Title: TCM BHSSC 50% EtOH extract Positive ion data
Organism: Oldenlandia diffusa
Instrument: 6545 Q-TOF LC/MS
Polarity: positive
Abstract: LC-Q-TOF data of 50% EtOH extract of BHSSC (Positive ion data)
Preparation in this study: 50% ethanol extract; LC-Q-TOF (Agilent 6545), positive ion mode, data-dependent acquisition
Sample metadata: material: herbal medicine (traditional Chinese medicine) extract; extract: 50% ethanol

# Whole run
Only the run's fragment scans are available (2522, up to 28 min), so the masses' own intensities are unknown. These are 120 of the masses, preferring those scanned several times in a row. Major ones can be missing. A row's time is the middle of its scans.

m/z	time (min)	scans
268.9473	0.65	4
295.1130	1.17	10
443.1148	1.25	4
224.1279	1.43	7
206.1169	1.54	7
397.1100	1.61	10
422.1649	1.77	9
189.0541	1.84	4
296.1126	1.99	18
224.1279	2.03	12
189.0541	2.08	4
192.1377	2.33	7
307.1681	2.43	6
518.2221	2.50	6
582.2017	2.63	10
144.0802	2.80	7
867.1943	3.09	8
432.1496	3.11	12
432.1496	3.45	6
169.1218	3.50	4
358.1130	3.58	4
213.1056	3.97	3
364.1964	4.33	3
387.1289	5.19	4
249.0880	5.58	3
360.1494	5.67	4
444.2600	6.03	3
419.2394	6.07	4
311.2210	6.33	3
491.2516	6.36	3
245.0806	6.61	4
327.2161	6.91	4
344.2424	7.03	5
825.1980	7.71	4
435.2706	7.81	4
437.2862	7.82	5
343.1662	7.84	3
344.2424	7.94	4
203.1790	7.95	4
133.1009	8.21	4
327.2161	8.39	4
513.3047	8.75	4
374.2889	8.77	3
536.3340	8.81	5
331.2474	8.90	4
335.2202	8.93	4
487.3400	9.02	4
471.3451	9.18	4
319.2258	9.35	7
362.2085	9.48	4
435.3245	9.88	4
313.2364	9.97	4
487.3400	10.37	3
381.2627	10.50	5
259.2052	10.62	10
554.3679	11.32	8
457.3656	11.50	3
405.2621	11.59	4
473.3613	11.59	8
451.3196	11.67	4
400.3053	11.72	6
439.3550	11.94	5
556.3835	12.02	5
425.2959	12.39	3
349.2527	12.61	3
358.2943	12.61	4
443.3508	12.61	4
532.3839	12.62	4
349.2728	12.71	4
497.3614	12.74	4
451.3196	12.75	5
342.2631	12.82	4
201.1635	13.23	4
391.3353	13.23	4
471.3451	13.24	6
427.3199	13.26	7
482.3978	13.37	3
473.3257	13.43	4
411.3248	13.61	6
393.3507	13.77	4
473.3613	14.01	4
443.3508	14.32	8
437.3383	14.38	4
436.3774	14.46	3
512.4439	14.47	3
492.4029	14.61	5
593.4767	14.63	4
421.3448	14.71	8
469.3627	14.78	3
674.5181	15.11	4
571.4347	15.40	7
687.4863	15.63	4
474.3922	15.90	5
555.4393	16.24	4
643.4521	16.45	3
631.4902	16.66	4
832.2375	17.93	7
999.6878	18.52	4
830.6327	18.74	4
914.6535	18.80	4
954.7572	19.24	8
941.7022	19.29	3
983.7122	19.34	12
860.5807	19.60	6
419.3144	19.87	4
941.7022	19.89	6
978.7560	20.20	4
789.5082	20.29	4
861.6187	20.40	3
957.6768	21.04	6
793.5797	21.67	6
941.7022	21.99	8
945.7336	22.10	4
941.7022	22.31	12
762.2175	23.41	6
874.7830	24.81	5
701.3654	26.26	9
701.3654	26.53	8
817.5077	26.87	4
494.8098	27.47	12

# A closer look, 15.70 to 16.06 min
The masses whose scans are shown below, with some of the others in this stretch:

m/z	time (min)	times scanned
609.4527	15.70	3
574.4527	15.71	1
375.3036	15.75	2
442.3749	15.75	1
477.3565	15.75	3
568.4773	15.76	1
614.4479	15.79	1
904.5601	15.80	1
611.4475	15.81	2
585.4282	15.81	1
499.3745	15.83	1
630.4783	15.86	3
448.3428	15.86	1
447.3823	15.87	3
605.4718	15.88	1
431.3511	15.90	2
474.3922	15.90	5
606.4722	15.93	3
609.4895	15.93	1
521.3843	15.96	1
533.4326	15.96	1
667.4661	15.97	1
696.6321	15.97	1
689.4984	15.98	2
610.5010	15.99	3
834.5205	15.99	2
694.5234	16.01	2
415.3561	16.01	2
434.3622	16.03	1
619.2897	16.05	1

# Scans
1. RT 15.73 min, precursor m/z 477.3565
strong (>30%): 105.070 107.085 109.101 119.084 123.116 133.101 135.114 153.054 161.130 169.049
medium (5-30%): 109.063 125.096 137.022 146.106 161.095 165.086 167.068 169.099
Best ion formula, uncertain: C29H49O5+. Estimated probability 0.57.
Peaks:
105.070 = C8H9+
107.085 = C8H11+
109.063 = C7H9O+
109.101 = C8H13+
119.084 = C9H11+
123.116 = C9H15+
125.096 = C8H13O+
137.022 = C7H5O3+
153.054 = C8H9O3+
161.095 = C11H13O+
167.068 = C9H11O3+
169.049 = C8H9O4+

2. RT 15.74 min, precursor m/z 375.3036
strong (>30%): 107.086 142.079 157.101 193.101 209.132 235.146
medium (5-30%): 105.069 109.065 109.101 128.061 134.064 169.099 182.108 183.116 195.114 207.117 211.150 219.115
Candidate ion formulas, none certain: C28H39+ 0.56. Under C28H39+: assigned ions: 235.146 C18H19+, 219.115 C17H15+, 209.132 C16H17+, 207.117 C16H15+, 193.101 C15H13+, 183.116 C14H15+, 157.101 C12H13+, 109.101 C8H13+, 107.086 C8H11+, 105.069 C8H9+.

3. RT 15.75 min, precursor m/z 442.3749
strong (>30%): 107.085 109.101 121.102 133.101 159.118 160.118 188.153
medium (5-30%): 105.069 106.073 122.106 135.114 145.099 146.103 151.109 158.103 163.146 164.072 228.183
Best ion formula, uncertain: C30H49O2+. What was isolated is the M+1 isotope of that ion.

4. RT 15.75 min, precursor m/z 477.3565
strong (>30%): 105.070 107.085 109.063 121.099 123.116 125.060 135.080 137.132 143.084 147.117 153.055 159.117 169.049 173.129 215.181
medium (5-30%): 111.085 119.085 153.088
Small ions: 159.117 C12H15+, 147.117 C11H15+, 137.132 C10H17+, 123.116 C9H15+, 107.085 C8H11+, 105.070 C8H9+.

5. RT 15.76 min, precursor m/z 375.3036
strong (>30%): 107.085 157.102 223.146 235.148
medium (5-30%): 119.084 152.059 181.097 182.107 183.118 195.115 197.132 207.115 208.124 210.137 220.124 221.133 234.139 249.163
Candidate ion formulas, none certain: C28H39+ 0.66; C20H43N2O2S+ 0.32. Under C28H39+: assigned product ions: 249.163 C19H21+, 235.148 C18H19+, 223.146 C17H19+, 221.133 C17H17+, 207.115 C16H15+, 197.132 C15H17+, 195.115 C15H15+, 157.102 C12H13+, 119.084 C9H11+, 107.085 C8H11+.

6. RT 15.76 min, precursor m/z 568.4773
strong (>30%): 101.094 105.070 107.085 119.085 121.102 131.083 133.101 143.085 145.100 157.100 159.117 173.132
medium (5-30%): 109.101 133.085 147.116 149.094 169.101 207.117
Small ions: 173.132 C13H17+, 169.101 C13H13+, 159.117 C12H15+, 143.085 C11H11+, 109.101 C8H13+, 105.070 C8H9+.

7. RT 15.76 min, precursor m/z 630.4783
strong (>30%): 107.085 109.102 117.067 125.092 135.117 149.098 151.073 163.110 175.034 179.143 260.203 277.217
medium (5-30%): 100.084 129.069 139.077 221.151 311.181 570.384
Small ions: 135.117 C10H15+, 109.102 C8H13+.

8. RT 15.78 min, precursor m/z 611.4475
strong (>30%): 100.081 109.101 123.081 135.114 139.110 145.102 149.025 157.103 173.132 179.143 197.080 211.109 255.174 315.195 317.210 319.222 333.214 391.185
Small ions: 173.132 C13H17+, 145.102 C11H13+, 123.081 C8H11O+.

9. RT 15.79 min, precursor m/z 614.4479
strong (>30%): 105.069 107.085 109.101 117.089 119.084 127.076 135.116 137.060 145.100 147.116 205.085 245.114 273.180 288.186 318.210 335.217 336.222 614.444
Small ions: 135.116 C10H15+, 127.076 C7H11O2+, 109.101 C8H13+.

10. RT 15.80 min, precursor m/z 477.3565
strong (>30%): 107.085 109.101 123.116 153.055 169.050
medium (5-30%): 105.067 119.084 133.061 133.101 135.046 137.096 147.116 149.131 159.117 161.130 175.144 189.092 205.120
Best ion formula, uncertain: C29H49O5+. Estimated probability 0.62.
Peaks:
107.085 = C8H11+
109.101 = C8H13+
119.084 = C9H11+
123.116 = C9H15+
137.096 = C9H13O+
147.116 = C11H15+
149.131 = C11H17+
153.055 = C8H9O3+
159.117 = C12H15+
169.050 = C8H9O4+
189.092 = C12H13O2+
205.120 = C13H17O2+

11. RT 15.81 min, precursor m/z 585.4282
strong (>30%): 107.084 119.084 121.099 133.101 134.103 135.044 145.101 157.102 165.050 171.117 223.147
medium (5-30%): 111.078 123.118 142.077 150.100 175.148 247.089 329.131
Best ion formula, uncertain: C40H57O3+. Estimated probability 0.80. Class: Prenol lipids.
Peaks:
107.084 = C8H11+
119.084 = C9H11+
135.044 = C8H7O2+
145.101 = C11H13+
157.102 = C12H13+
171.117 = C13H15+
175.148 = C13H19+
223.147 = C17H19+

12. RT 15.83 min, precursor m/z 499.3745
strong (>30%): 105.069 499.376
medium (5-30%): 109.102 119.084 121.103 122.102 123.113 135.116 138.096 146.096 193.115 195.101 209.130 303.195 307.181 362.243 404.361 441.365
Small ions: 146.096 C10H12N+, 109.102 C8H13+.

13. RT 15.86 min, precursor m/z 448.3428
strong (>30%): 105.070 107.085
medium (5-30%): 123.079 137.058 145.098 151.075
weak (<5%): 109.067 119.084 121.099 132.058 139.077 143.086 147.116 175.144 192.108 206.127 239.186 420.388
Best ion formula, uncertain: C27H46NO4+. Estimated probability 0.68.
Peaks:
105.070 = C8H9+
107.085 = C8H11+
123.079 = C8H11O+
137.058 = C8H9O2+
147.116 = C11H15+
151.075 = C9H11O2+

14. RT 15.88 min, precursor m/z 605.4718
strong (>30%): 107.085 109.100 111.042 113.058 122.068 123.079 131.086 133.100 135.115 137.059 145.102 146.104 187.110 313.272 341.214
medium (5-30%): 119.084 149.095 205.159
Small ions: 145.102 C11H13+, 131.086 C10H11+, 107.085 C8H11+.

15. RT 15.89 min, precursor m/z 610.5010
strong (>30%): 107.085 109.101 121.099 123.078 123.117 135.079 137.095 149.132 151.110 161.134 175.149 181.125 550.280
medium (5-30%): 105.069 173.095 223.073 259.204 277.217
Small ions: 149.132 C11H17+, 123.117 C9H15+, 109.101 C8H13+, 105.069 C8H9+.

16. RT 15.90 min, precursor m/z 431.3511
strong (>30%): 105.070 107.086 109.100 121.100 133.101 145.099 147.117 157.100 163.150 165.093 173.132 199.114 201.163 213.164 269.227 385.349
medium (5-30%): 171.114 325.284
The ion is C28H47O3+. Estimated probability 0.97.
Peaks:
105.070 = C8H9+
107.086 = C8H11+
109.100 = C8H13+
145.099 = C11H13+
147.117 = C11H15+
157.100 = C12H13+
173.132 = C13H17+
201.163 = C15H21+
213.164 = C16H21+
269.227 = C20H29+
385.349 = C27H45O+ loss of CH2O2

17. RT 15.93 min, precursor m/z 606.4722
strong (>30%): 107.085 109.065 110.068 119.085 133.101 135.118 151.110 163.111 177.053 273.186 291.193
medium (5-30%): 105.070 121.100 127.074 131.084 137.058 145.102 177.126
Best ion formula, uncertain: C36H64NO6+. Estimated probability 0.56.
Peaks:
105.070 = C8H9+
107.085 = C8H11+
109.065 = C7H9O+
119.085 = C9H11+
127.074 = C7H11O2+
131.084 = C10H11+
137.058 = C8H9O2+
163.111 = C11H15O+
177.053 = C10H9O3+
177.126 = C12H17O+
273.186 = C18H25O2+
291.193 = C18H27O3+

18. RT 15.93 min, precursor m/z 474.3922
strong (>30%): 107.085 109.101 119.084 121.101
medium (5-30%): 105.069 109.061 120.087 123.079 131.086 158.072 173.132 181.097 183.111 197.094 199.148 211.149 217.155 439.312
Best ion formula, uncertain: C30H52NO3+. A better scan would help confirm this. Estimated probability 0.78.
Peaks:
105.069 = C8H9+
107.085 = C8H11+
109.101 = C8H13+
119.084 = C9H11+
123.079 = C8H11O+
131.086 = C10H11+
173.132 = C13H17+
197.094 = C14H13O+
199.148 = C15H19+

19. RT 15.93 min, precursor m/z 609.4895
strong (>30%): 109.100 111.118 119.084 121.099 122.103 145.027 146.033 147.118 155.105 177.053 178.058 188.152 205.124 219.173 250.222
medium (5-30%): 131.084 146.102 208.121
No annotation.

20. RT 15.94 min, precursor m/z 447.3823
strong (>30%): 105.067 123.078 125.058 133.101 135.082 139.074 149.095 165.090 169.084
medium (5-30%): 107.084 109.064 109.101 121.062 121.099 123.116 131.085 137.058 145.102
Best ion formula, uncertain: C29H51O3+. Estimated probability 0.78.
Peaks:
107.084 = C8H11+
109.064 = C7H9O+
109.101 = C8H13+
123.116 = C9H15+
125.058 = C7H9O2+
131.085 = C10H11+
137.058 = C8H9O2+
139.074 = C8H11O2+
145.102 = C11H13+
149.095 = C10H13O+
165.090 = C10H13O2+
169.084 = C9H13O3+

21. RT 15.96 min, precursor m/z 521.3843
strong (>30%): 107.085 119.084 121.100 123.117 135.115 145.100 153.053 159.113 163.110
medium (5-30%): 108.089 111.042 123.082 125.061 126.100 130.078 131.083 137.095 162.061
Best ion formula, uncertain: C31H53O6+. Estimated probability 0.57.
Ranked candidates for C31H52O6 [M+H]+:
CCC(OC)C(C)C1CC1C(O)C(C)C=CC=C(C)C1OC(=O)CC(O)CCC(C)(O)C(C)C=CC1C, p=15%
none of these, p=85%
Peaks:
107.085 = C8H11+
119.084 = C9H11+
123.117 = C9H15+
135.115 = C10H15+
137.095 = C9H13O+
145.100 = C11H13+
153.053 = C8H9O3+

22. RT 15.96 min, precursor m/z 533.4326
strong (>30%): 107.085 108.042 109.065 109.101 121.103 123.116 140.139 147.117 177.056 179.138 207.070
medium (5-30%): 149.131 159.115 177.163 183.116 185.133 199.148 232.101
Small ions: 147.117 C11H15+, 123.116 C9H15+, 109.101 C8H13+, 107.085 C8H11+.

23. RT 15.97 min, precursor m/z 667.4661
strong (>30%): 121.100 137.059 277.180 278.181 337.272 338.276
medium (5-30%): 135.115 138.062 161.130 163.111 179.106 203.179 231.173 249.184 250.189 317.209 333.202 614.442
Unknown.

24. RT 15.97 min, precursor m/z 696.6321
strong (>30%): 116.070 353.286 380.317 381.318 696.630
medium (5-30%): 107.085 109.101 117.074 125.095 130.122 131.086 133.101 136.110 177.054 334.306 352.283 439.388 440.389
Small ions: 131.086 C10H11+, 116.070 C5H10NO2+, 109.101 C8H13+.

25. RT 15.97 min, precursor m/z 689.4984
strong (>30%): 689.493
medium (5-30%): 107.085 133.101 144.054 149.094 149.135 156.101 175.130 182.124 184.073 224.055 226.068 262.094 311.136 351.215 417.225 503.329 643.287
Unassigned.

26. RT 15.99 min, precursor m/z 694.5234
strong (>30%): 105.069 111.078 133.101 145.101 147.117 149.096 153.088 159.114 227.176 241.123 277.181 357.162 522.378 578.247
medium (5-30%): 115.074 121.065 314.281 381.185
Candidate ion formulas, none certain: C38H73NNaO8+ 0.13. Small ions: 147.117 C11H15+, 145.101 C11H13+, 105.069 C8H9+.

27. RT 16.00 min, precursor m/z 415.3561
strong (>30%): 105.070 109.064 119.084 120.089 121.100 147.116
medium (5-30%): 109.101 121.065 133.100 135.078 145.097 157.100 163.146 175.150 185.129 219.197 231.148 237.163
Best ion formula, uncertain: C28H47O2+. Estimated probability 0.85.
Ranked candidates for C28H46O2 [M+H]+:
Cholesterol Formate, CC(C)CCCC(C)C1CCC2C3CC=C4CC(OC=O)CCC4(C)C3CCC12C, p=23%
C=C1C(=CC=C2CCCC3(C)C2CCC3C(C)CCC(C)C(C)C)CC(O)CC1O, p=7%
CC(=O)OC1CCC2(C)C(=CC3C2CCC2(C)C(C(C)CCCC(C)C)CCC32)C1, p=4%
none of these, p=66%
Peaks:
105.070 = C8H9+
109.064 = C7H9O+
109.101 = C8H13+
119.084 = C9H11+
121.065 = C8H9O+
147.116 = C11H15+
157.100 = C12H13+

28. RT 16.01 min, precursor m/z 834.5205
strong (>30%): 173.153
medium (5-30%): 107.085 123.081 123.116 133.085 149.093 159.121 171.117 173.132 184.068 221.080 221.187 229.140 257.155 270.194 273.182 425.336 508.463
Small ions: 173.132 C13H17+, 171.117 C13H15+.

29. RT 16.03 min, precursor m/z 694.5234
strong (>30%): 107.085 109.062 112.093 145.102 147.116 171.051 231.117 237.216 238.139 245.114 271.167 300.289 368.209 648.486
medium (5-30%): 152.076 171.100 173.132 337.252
Best ion formula, uncertain: C40H72NO8+. Estimated probability 0.57.
Peaks:
107.085 = C8H11+
145.102 = C11H13+
147.116 = C11H15+
171.051 = C4H11O7+
171.100 = C9H15O3+
173.132 = C13H17+
231.117 = C18H15+
271.167 = C18H23O2+
300.289 = C18H38NO2+
337.252 = C24H33O+
648.486 = C38H66NO7+ loss of C2H6O

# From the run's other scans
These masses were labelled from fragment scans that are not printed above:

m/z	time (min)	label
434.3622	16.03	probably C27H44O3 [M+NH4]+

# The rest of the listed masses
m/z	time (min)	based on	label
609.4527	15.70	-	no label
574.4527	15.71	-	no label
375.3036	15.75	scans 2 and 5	no label
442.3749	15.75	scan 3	perhaps an isotope peak of C30H49O2+
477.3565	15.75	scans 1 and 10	tentatively C29H49O5+
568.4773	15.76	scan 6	no label
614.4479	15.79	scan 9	no label
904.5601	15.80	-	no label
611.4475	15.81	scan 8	no label
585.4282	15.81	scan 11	tentatively C40H57O3+
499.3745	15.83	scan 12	no label
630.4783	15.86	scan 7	no label
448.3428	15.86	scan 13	tentatively C27H46NO4+
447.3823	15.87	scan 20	tentatively C29H51O3+
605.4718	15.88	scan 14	no label
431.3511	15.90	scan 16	C28H47O3+
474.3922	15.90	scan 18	tentatively C30H52NO3+
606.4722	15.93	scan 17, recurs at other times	tentatively C36H64NO6+ (perhaps background, or a peak's tail)
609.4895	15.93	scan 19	no label
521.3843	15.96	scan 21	tentatively C31H53O6+
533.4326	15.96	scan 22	no label
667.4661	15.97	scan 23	no label
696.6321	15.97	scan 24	no label
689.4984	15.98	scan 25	no label
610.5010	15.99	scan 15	no label
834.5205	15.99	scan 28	no label
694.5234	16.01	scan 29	tentatively C40H72NO8+
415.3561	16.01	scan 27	tentatively C28H47O2+
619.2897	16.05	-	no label